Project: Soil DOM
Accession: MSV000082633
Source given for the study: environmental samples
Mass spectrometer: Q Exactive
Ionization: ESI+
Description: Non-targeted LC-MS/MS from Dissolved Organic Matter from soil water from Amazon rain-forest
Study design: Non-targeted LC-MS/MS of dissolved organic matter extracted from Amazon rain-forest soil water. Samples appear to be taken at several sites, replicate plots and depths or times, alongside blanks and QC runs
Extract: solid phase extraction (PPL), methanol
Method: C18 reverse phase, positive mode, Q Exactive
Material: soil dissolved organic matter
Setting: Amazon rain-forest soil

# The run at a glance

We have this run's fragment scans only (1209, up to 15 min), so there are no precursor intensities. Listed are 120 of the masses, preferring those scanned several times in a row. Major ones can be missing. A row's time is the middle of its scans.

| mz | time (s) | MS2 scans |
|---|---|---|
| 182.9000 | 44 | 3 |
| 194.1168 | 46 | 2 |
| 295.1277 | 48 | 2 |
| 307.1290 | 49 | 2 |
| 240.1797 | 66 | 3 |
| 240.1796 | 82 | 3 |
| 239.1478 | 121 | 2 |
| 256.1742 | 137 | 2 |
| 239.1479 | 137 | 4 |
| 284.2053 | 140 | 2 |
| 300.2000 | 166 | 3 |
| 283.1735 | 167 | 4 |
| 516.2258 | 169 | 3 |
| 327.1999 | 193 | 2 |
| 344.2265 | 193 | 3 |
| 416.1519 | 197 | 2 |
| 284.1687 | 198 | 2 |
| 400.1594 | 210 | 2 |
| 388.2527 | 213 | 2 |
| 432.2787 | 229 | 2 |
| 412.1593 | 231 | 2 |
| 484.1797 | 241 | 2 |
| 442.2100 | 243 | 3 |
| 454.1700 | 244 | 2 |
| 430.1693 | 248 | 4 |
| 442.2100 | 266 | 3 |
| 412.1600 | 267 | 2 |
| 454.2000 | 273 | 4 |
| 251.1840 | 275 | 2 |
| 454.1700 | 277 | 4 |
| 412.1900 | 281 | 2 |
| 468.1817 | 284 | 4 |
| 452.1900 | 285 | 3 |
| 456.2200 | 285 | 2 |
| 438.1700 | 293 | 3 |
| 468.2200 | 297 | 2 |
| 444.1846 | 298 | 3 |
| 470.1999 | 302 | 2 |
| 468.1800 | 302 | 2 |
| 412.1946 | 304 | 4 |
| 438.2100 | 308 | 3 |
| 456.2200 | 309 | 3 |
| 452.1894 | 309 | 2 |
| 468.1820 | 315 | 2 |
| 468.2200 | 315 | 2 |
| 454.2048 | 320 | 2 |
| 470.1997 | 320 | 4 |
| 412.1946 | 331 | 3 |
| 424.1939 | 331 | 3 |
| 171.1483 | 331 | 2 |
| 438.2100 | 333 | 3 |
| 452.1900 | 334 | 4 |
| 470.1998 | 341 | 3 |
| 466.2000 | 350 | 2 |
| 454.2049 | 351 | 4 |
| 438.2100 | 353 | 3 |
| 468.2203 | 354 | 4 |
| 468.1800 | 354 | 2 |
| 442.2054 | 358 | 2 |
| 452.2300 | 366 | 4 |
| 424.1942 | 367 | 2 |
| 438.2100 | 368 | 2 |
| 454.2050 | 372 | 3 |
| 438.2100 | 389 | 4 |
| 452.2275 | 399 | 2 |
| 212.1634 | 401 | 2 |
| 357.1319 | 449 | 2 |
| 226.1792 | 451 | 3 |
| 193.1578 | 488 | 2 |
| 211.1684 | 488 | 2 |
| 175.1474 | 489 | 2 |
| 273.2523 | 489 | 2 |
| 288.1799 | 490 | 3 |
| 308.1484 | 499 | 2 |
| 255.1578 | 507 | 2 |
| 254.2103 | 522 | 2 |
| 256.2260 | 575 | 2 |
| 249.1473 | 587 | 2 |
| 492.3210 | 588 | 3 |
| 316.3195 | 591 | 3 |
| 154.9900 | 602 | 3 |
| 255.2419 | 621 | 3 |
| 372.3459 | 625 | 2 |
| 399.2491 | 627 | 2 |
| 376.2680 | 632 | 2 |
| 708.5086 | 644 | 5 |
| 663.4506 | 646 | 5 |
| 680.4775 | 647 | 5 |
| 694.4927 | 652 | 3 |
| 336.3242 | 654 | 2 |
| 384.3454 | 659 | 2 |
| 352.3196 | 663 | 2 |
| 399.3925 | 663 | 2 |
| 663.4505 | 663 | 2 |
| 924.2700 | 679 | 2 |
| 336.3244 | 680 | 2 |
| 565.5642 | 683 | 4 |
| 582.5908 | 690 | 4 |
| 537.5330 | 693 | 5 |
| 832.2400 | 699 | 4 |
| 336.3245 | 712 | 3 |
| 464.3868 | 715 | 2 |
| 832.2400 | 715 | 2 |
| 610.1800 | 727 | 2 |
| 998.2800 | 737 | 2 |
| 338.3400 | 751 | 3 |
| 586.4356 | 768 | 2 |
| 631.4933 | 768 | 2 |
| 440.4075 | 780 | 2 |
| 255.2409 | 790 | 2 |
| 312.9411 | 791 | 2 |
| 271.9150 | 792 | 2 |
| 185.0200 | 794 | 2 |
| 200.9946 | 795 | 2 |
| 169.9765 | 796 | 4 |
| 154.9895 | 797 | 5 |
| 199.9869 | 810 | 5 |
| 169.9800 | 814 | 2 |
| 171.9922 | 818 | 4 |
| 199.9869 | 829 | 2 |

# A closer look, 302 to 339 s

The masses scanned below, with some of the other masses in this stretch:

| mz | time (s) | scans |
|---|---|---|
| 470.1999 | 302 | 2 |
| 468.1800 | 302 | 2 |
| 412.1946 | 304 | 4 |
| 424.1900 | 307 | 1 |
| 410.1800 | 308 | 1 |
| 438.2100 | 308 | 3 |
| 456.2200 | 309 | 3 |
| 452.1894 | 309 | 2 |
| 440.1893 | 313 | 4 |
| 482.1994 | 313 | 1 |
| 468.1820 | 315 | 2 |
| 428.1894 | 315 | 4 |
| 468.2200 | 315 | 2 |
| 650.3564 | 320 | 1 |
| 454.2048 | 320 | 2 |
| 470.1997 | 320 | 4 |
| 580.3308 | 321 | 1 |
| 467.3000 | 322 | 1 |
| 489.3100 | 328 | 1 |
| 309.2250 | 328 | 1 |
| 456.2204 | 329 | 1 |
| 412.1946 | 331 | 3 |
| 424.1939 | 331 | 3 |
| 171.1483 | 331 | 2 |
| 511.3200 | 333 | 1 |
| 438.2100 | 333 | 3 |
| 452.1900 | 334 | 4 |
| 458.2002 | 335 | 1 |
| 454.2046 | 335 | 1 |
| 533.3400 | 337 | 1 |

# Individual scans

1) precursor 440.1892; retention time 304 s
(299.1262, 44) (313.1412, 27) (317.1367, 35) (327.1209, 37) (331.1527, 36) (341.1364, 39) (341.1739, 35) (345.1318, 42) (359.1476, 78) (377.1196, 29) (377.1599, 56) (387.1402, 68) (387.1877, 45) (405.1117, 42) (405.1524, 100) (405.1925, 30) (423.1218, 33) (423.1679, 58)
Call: Ion formula C21H30NO9+; adduct and structure open. Confidence 0.99.
Peak assignments: m/z 299.1262 C18H19O4+; m/z 313.1412 C19H21O4+; m/z 317.1367 C18H21O5+; m/z 327.1209 C19H19O5+; m/z 331.1527 C19H23O5+; m/z 341.1364 C20H21O5+; m/z 345.1318 C19H21O6+; m/z 359.1476 C20H23O6+; m/z 387.1877 C18H29NO8+•; m/z 405.1524 C21H25O8+

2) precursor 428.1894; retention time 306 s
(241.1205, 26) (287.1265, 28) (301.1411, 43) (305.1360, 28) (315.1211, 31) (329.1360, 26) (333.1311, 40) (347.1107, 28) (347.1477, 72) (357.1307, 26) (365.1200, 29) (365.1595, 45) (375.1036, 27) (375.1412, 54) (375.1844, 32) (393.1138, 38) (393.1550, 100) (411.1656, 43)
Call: Likely formula C20H26O9 ([M+NH4]+, ion C20H30NO9+). Confidence 0.94.
Peak assignments: m/z 287.1265 C17H19O4+; m/z 301.1411 C18H21O4+; m/z 305.1360 C17H21O5+; m/z 315.1211 C18H19O5+; m/z 329.1360 C19H21O5+; m/z 333.1311 C18H21O6+; m/z 347.1107 C18H19O7+; m/z 347.1477 C19H23O6+; m/z 357.1307 C20H21O6+; m/z 365.1595 C19H25O7+; m/z 375.1412 C20H23O7+

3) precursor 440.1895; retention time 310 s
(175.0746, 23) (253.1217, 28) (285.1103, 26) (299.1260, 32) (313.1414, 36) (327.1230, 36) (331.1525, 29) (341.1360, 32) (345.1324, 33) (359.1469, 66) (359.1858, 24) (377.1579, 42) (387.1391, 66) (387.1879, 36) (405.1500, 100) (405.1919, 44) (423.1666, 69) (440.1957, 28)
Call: Ion formula C21H30NO9+; adduct and structure open. Confidence 1.00.
Peak assignments: m/z 175.0746 C11H11O2+; m/z 299.1260 C18H19O4+; m/z 313.1414 C19H21O4+; m/z 331.1525 C19H23O5+; m/z 341.1360 C20H21O5+; m/z 345.1324 C19H21O6+; m/z 359.1469 C20H23O6+; m/z 377.1579 C20H25O7+; m/z 387.1879 C18H29NO8+•

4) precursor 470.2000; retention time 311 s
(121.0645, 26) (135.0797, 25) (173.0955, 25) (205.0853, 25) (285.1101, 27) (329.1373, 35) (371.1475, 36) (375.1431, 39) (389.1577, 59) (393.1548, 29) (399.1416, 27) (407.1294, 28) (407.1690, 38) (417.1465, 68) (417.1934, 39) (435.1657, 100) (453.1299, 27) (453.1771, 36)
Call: Likely formula C22H28O10 ([M+NH4]+, ion C22H32NO10+). Confidence 0.92.
Peak assignments: m/z 121.0645 C8H9O+; m/z 135.0797 C9H11O+; m/z 173.0955 C12H13O+; m/z 205.0853 C12H13O3+; m/z 329.1373 C19H21O5+; m/z 371.1475 C21H23O6+; m/z 375.1431 C20H23O7+; m/z 389.1577 C21H25O7+; m/z 399.1416 C22H23O7+; m/z 407.1690 C21H27O8+

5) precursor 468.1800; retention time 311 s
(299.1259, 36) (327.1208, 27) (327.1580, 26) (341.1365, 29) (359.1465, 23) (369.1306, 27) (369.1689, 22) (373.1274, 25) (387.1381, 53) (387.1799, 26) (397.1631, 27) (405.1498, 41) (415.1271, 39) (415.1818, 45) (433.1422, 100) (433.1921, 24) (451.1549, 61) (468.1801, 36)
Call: Likely metal adduct ion. Confidence 0.52.

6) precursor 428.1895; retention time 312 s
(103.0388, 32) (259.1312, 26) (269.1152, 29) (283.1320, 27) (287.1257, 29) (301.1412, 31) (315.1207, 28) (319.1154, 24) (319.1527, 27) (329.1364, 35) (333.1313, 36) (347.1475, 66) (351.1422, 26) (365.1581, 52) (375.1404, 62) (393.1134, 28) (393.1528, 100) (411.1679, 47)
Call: Likely formula C20H26O9 ([M+NH4]+, ion C20H30NO9+). Confidence 0.96.
Peak assignments: m/z 103.0388 C4H7O3+; m/z 259.1312 C16H19O3+; m/z 269.1152 C17H17O3+; m/z 283.1320 C18H19O3+; m/z 287.1257 C17H19O4+; m/z 301.1412 C18H21O4+; m/z 315.1207 C18H19O5+; m/z 319.1154 C17H19O6+; m/z 319.1527 C18H23O5+; m/z 329.1364 C19H21O5+; m/z 333.1313 C18H21O6+; m/z 347.1475 C19H23O6+; m/z 351.1422 C18H23O7+; m/z 365.1581 C19H25O7+; m/z 393.1528 C20H25O8+

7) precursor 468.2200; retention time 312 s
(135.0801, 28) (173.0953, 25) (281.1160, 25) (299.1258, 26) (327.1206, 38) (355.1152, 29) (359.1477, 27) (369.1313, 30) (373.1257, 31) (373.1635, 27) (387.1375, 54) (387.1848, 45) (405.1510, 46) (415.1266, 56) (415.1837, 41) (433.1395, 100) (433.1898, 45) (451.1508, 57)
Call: Ion formula probably C23H34NO9+.

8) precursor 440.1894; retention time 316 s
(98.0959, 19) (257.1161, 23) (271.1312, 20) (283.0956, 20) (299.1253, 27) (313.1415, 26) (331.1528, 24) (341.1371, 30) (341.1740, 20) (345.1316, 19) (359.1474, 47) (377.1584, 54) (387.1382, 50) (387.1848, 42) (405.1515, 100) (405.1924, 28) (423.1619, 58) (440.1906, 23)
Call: Likely formula C21H26O9 ([M+NH4]+, ion C21H30NO9+). Confidence 0.94.
Peak assignments: m/z 257.1161 C16H17O3+; m/z 271.1312 C17H19O3+; m/z 299.1253 C18H19O4+; m/z 313.1415 C19H21O4+; m/z 331.1528 C19H23O5+; m/z 341.1371 C20H21O5+; m/z 345.1316 C19H21O6+; m/z 359.1474 C20H23O6+; m/z 377.1584 C20H25O7+; m/z 405.1515 C21H25O8+; m/z 423.1619 C21H27O9+; m/z 440.1906 precursor

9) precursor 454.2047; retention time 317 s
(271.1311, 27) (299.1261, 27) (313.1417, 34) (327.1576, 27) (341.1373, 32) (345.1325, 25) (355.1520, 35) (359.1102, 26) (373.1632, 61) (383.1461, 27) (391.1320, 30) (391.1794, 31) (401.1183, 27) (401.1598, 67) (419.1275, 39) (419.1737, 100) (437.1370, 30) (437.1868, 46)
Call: Likely formula C22H28O9 ([M+NH4]+, ion C22H32NO9+). Confidence 0.92. Likely class: Prenol lipids.
Peak assignments: m/z 271.1311 C17H19O3+; m/z 313.1417 C19H21O4+; m/z 327.1576 C20H23O4+; m/z 341.1373 C20H21O5+; m/z 345.1325 C19H21O6+; m/z 355.1520 C21H23O5+; m/z 359.1102 C19H19O7+; m/z 373.1632 C21H25O6+; m/z 383.1461 C22H23O6+

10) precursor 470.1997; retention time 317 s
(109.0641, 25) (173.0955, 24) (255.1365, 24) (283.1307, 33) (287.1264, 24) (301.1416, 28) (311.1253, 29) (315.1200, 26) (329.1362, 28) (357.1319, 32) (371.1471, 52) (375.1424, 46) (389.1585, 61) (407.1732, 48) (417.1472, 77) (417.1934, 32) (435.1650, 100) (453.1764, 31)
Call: Likely formula C22H28O10 ([M+NH4]+, ion C22H32NO10+). Confidence 0.90.
Peak assignments: m/z 109.0641 C7H9O+; m/z 173.0955 C12H13O+; m/z 255.1365 C17H19O2+; m/z 287.1264 C17H19O4+; m/z 301.1416 C18H21O4+; m/z 311.1253 C19H19O4+; m/z 329.1362 C19H21O5+; m/z 357.1319 C20H21O6+; m/z 371.1471 C21H23O6+; m/z 375.1424 C20H23O7+; m/z 389.1585 C21H25O7+; m/z 435.1650 C22H27O9+

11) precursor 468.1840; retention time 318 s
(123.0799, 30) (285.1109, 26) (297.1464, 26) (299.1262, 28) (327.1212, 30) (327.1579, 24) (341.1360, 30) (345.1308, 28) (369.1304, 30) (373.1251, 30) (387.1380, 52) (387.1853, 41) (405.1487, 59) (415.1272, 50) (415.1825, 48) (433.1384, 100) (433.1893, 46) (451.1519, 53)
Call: Likely metal adduct ion. Confidence 0.55.

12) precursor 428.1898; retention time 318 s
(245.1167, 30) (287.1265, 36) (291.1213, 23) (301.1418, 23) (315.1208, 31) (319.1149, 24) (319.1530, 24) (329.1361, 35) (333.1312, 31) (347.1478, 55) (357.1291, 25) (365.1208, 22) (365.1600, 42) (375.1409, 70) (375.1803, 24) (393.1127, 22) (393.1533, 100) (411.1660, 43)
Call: Likely formula C20H26O9 ([M+NH4]+, ion C20H30NO9+). Confidence 0.96.
Peak assignments: m/z 245.1167 C15H17O3+; m/z 287.1265 C17H19O4+; m/z 291.1213 C16H19O5+; m/z 301.1418 C18H21O4+; m/z 315.1208 C18H19O5+; m/z 319.1530 C18H23O5+; m/z 329.1361 C19H21O5+; m/z 333.1312 C18H21O6+; m/z 347.1478 C19H23O6+; m/z 365.1208 C18H21O8+; m/z 375.1409 C20H23O7+; m/z 393.1533 C20H25O8+

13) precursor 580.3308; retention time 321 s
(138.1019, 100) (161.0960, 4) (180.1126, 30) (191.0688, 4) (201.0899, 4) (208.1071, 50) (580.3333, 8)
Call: Small ions: 138.1019 C7H12N3+. Tentative formulas, best first: C28H46N5O8+ 0.08. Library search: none.

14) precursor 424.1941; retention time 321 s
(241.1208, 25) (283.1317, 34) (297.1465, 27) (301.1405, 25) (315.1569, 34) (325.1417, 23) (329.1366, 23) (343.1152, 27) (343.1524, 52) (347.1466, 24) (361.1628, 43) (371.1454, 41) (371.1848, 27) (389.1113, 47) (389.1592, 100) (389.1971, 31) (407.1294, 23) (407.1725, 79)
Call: Likely formula C21H26O8 ([M+NH4]+, ion C21H30NO8+). Confidence 0.93.
Peak assignments: m/z 241.1208 C16H17O2+; m/z 283.1317 C18H19O3+; m/z 297.1465 C19H21O3+; m/z 315.1569 C19H23O4+; m/z 325.1417 C20H21O4+; m/z 329.1366 C19H21O5+; m/z 343.1152 C19H19O6+; m/z 343.1524 C20H23O5+; m/z 347.1466 C19H23O6+; m/z 361.1628 C20H25O6+; m/z 389.1592 C21H25O7+

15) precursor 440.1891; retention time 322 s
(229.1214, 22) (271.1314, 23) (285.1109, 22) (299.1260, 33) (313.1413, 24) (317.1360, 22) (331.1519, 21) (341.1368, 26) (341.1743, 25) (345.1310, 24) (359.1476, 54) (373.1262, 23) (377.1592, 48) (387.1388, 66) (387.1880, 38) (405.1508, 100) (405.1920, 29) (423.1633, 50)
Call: Ion formula C21H30NO9+; adduct and structure open. Confidence 0.99.
Peak assignments: m/z 229.1214 C15H17O2+; m/z 271.1314 C17H19O3+; m/z 299.1260 C18H19O4+; m/z 313.1413 C19H21O4+; m/z 317.1360 C18H21O5+; m/z 331.1519 C19H23O5+; m/z 341.1368 C20H21O5+; m/z 345.1310 C19H21O6+; m/z 359.1476 C20H23O6+; m/z 373.1262 C20H21O7+; m/z 377.1592 C20H25O7+; m/z 387.1880 C18H29NO8+•; m/z 423.1633 C21H27O9+

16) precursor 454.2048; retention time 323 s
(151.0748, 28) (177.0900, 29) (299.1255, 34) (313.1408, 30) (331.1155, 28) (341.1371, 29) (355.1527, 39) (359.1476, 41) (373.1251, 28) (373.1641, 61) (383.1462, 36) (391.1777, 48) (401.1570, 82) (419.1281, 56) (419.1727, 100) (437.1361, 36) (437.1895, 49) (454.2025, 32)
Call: Likely formula C22H28O9 ([M+NH4]+, ion C22H32NO9+). Confidence 0.93. Likely class: Prenol lipids.
Peak assignments: m/z 151.0748 C9H11O2+; m/z 177.0900 C11H13O2+; m/z 341.1371 C20H21O5+; m/z 355.1527 C21H23O5+; m/z 359.1476 C20H23O6+; m/z 373.1641 C21H25O6+; m/z 383.1462 C22H23O6+; m/z 401.1570 C22H25O7+; m/z 454.2025 precursor

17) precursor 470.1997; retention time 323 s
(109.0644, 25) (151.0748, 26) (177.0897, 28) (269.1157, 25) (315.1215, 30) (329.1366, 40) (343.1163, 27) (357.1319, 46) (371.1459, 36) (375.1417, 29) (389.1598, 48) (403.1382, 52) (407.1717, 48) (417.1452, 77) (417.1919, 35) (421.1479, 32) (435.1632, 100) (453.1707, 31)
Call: Ion formula C22H32NO10+; adduct and structure open. Confidence 0.96.
Peak assignments: m/z 109.0644 C7H9O+; m/z 151.0748 C9H11O2+; m/z 177.0897 C11H13O2+; m/z 329.1366 C19H21O5+; m/z 343.1163 C19H19O6+; m/z 357.1319 C20H21O6+; m/z 371.1459 C21H23O6+; m/z 375.1417 C20H23O7+; m/z 403.1382 C21H23O8+; m/z 421.1479 C21H25O9+; m/z 435.1632 C22H27O9+

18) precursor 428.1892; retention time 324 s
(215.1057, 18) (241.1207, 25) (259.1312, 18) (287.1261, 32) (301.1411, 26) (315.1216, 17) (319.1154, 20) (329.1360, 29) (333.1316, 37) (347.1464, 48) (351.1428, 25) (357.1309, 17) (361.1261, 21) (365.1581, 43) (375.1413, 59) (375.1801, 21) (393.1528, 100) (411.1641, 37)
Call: Likely formula C20H26O9 ([M+NH4]+, ion C20H30NO9+). Confidence 0.93.
Peak assignments: m/z 215.1057 C14H15O2+; m/z 259.1312 C16H19O3+; m/z 287.1261 C17H19O4+; m/z 301.1411 C18H21O4+; m/z 315.1216 C18H19O5+; m/z 319.1154 C17H19O6+; m/z 329.1360 C19H21O5+; m/z 333.1316 C18H21O6+; m/z 347.1464 C19H23O6+; m/z 351.1428 C18H23O7+; m/z 357.1309 C20H21O6+; m/z 361.1261 C19H21O7+; m/z 365.1581 C19H25O7+; m/z 375.1413 C20H23O7+; m/z 393.1528 C20H25O8+; m/z 411.1641 C20H27O9+

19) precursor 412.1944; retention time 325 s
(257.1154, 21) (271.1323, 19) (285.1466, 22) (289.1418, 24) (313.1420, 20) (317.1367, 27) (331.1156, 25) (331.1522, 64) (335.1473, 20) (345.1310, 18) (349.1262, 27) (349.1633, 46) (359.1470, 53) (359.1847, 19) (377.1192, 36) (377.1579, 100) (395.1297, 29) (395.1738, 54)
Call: Likely formula C20H26O8 ([M+NH4]+, ion C20H30NO8+). Confidence 0.95.
Peak assignments: m/z 271.1323 C17H19O3+; m/z 285.1466 C18H21O3+; m/z 289.1418 C17H21O4+; m/z 313.1420 C19H21O4+; m/z 317.1367 C18H21O5+; m/z 331.1156 C18H19O6+; m/z 331.1522 C19H23O5+; m/z 335.1473 C18H23O6+; m/z 345.1310 C19H21O6+; m/z 349.1262 C18H21O7+; m/z 349.1633 C19H25O6+; m/z 359.1470 C20H23O6+; m/z 377.1579 C20H25O7+

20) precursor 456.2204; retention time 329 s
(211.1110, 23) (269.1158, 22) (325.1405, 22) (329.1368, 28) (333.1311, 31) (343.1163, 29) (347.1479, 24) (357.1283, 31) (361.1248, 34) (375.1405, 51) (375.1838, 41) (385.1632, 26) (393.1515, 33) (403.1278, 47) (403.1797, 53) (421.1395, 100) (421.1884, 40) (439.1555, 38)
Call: Likely formula C22H30O9 ([M+NH4]+, ion C22H34NO9+).

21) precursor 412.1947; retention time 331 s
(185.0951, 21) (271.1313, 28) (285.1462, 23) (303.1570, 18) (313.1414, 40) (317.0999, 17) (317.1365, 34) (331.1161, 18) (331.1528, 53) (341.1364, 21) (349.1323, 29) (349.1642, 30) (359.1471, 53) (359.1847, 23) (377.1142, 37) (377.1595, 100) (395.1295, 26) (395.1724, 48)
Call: Likely formula C20H26O8 ([M+NH4]+, ion C20H30NO8+). Confidence 0.95.
Peak assignments: m/z 185.0951 C13H13O+; m/z 271.1313 C17H19O3+; m/z 303.1570 C18H23O4+; m/z 313.1414 C19H21O4+; m/z 317.0999 C17H17O6+; m/z 317.1365 C18H21O5+; m/z 331.1161 C18H19O6+; m/z 331.1528 C19H23O5+; m/z 341.1364 C20H21O5+; m/z 349.1642 C19H25O6+; m/z 359.1471 C20H23O6+; m/z 377.1595 C20H25O7+

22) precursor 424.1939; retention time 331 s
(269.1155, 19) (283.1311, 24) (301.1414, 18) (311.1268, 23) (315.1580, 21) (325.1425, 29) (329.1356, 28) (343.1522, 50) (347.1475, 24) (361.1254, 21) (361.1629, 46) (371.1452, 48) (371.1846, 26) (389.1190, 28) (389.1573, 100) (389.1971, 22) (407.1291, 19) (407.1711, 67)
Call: Likely formula C21H26O8 ([M+NH4]+, ion C21H30NO8+). Confidence 0.94.
Peak assignments: m/z 283.1311 C18H19O3+; m/z 301.1414 C18H21O4+; m/z 311.1268 C19H19O4+; m/z 315.1580 C19H23O4+; m/z 325.1425 C20H21O4+; m/z 343.1522 C20H23O5+; m/z 347.1475 C19H23O6+; m/z 361.1254 C19H21O7+; m/z 361.1629 C20H25O6+; m/z 389.1573 C21H25O7+

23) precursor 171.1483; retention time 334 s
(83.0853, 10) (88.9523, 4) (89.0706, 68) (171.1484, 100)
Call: Likely formula C9H18N2O ([M+H]+, ion C9H19N2O+). Confidence 0.94.
Peak assignments: m/z 83.0853 C6H11+; m/z 89.0706 C3H9N2O+; m/z 171.1484 precursor
Ranked candidates for C9H18N2O [M+H]+: 8% 2-amino-N-cyclohexylpropanamide, CC(N)C(=O)NC1CCCCC1; 4% 2-(methylamino)-N-(1-methylcyclopentyl)acetamide, CNCC(=O)NC1(C)CCCC1; 4% 1-Cyclohexyl-3-ethylurea, CCNC(=O)NC1CCCCC1; 84% none of these

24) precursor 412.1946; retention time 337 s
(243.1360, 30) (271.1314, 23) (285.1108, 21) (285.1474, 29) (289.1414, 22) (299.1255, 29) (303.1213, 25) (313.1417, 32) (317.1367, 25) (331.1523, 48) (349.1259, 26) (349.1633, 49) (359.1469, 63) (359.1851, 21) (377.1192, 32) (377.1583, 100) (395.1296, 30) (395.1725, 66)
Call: Likely formula C20H26O8 ([M+NH4]+, ion C20H30NO8+). Confidence 0.95.
Peak assignments: m/z 243.1360 C16H19O2+; m/z 271.1314 C17H19O3+; m/z 285.1108 C17H17O4+; m/z 285.1474 C18H21O3+; m/z 289.1414 C17H21O4+; m/z 299.1255 C18H19O4+; m/z 303.1213 C17H19O5+; m/z 313.1417 C19H21O4+; m/z 317.1367 C18H21O5+; m/z 331.1523 C19H23O5+; m/z 349.1259 C18H21O7+; m/z 349.1633 C19H25O6+; m/z 359.1469 C20H23O6+; m/z 377.1583 C20H25O7+

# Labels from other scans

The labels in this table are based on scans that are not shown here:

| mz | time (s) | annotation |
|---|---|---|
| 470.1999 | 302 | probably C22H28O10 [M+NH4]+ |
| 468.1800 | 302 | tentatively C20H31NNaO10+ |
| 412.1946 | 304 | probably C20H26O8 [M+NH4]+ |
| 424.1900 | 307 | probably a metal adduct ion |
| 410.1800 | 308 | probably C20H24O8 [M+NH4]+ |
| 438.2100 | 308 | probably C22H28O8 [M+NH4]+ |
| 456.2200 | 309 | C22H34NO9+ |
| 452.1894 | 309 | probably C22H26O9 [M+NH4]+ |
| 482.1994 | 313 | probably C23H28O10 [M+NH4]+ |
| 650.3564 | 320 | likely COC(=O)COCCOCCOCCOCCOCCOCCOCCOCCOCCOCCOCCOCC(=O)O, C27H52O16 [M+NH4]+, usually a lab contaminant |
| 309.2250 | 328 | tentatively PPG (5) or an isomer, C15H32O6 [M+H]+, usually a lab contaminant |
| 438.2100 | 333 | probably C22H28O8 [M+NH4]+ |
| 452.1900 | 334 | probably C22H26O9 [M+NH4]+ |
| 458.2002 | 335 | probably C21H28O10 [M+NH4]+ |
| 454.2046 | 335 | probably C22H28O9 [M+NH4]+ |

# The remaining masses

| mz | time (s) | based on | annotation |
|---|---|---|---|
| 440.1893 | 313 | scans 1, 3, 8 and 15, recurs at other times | probably C21H26O9 [M+NH4]+ (perhaps background, or a peak's tail) |
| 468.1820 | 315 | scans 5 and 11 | probably a metal adduct ion |
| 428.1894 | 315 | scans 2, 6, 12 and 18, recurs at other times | probably C20H26O9 [M+NH4]+ (perhaps background, or a peak's tail) |
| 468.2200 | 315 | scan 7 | tentatively C23H34NO9+ |
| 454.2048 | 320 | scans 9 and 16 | probably C22H28O9 [M+NH4]+ |
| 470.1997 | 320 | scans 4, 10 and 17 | probably C22H28O10 [M+NH4]+ |
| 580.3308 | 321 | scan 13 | not assigned |
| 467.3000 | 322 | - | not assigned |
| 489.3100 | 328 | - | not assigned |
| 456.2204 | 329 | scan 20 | probably C22H30O9 [M+NH4]+ |
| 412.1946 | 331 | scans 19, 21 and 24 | probably C20H26O8 [M+NH4]+ |
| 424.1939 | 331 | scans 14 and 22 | probably C21H26O8 [M+NH4]+ |
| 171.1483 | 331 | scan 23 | probably C9H18N2O [M+H]+ |
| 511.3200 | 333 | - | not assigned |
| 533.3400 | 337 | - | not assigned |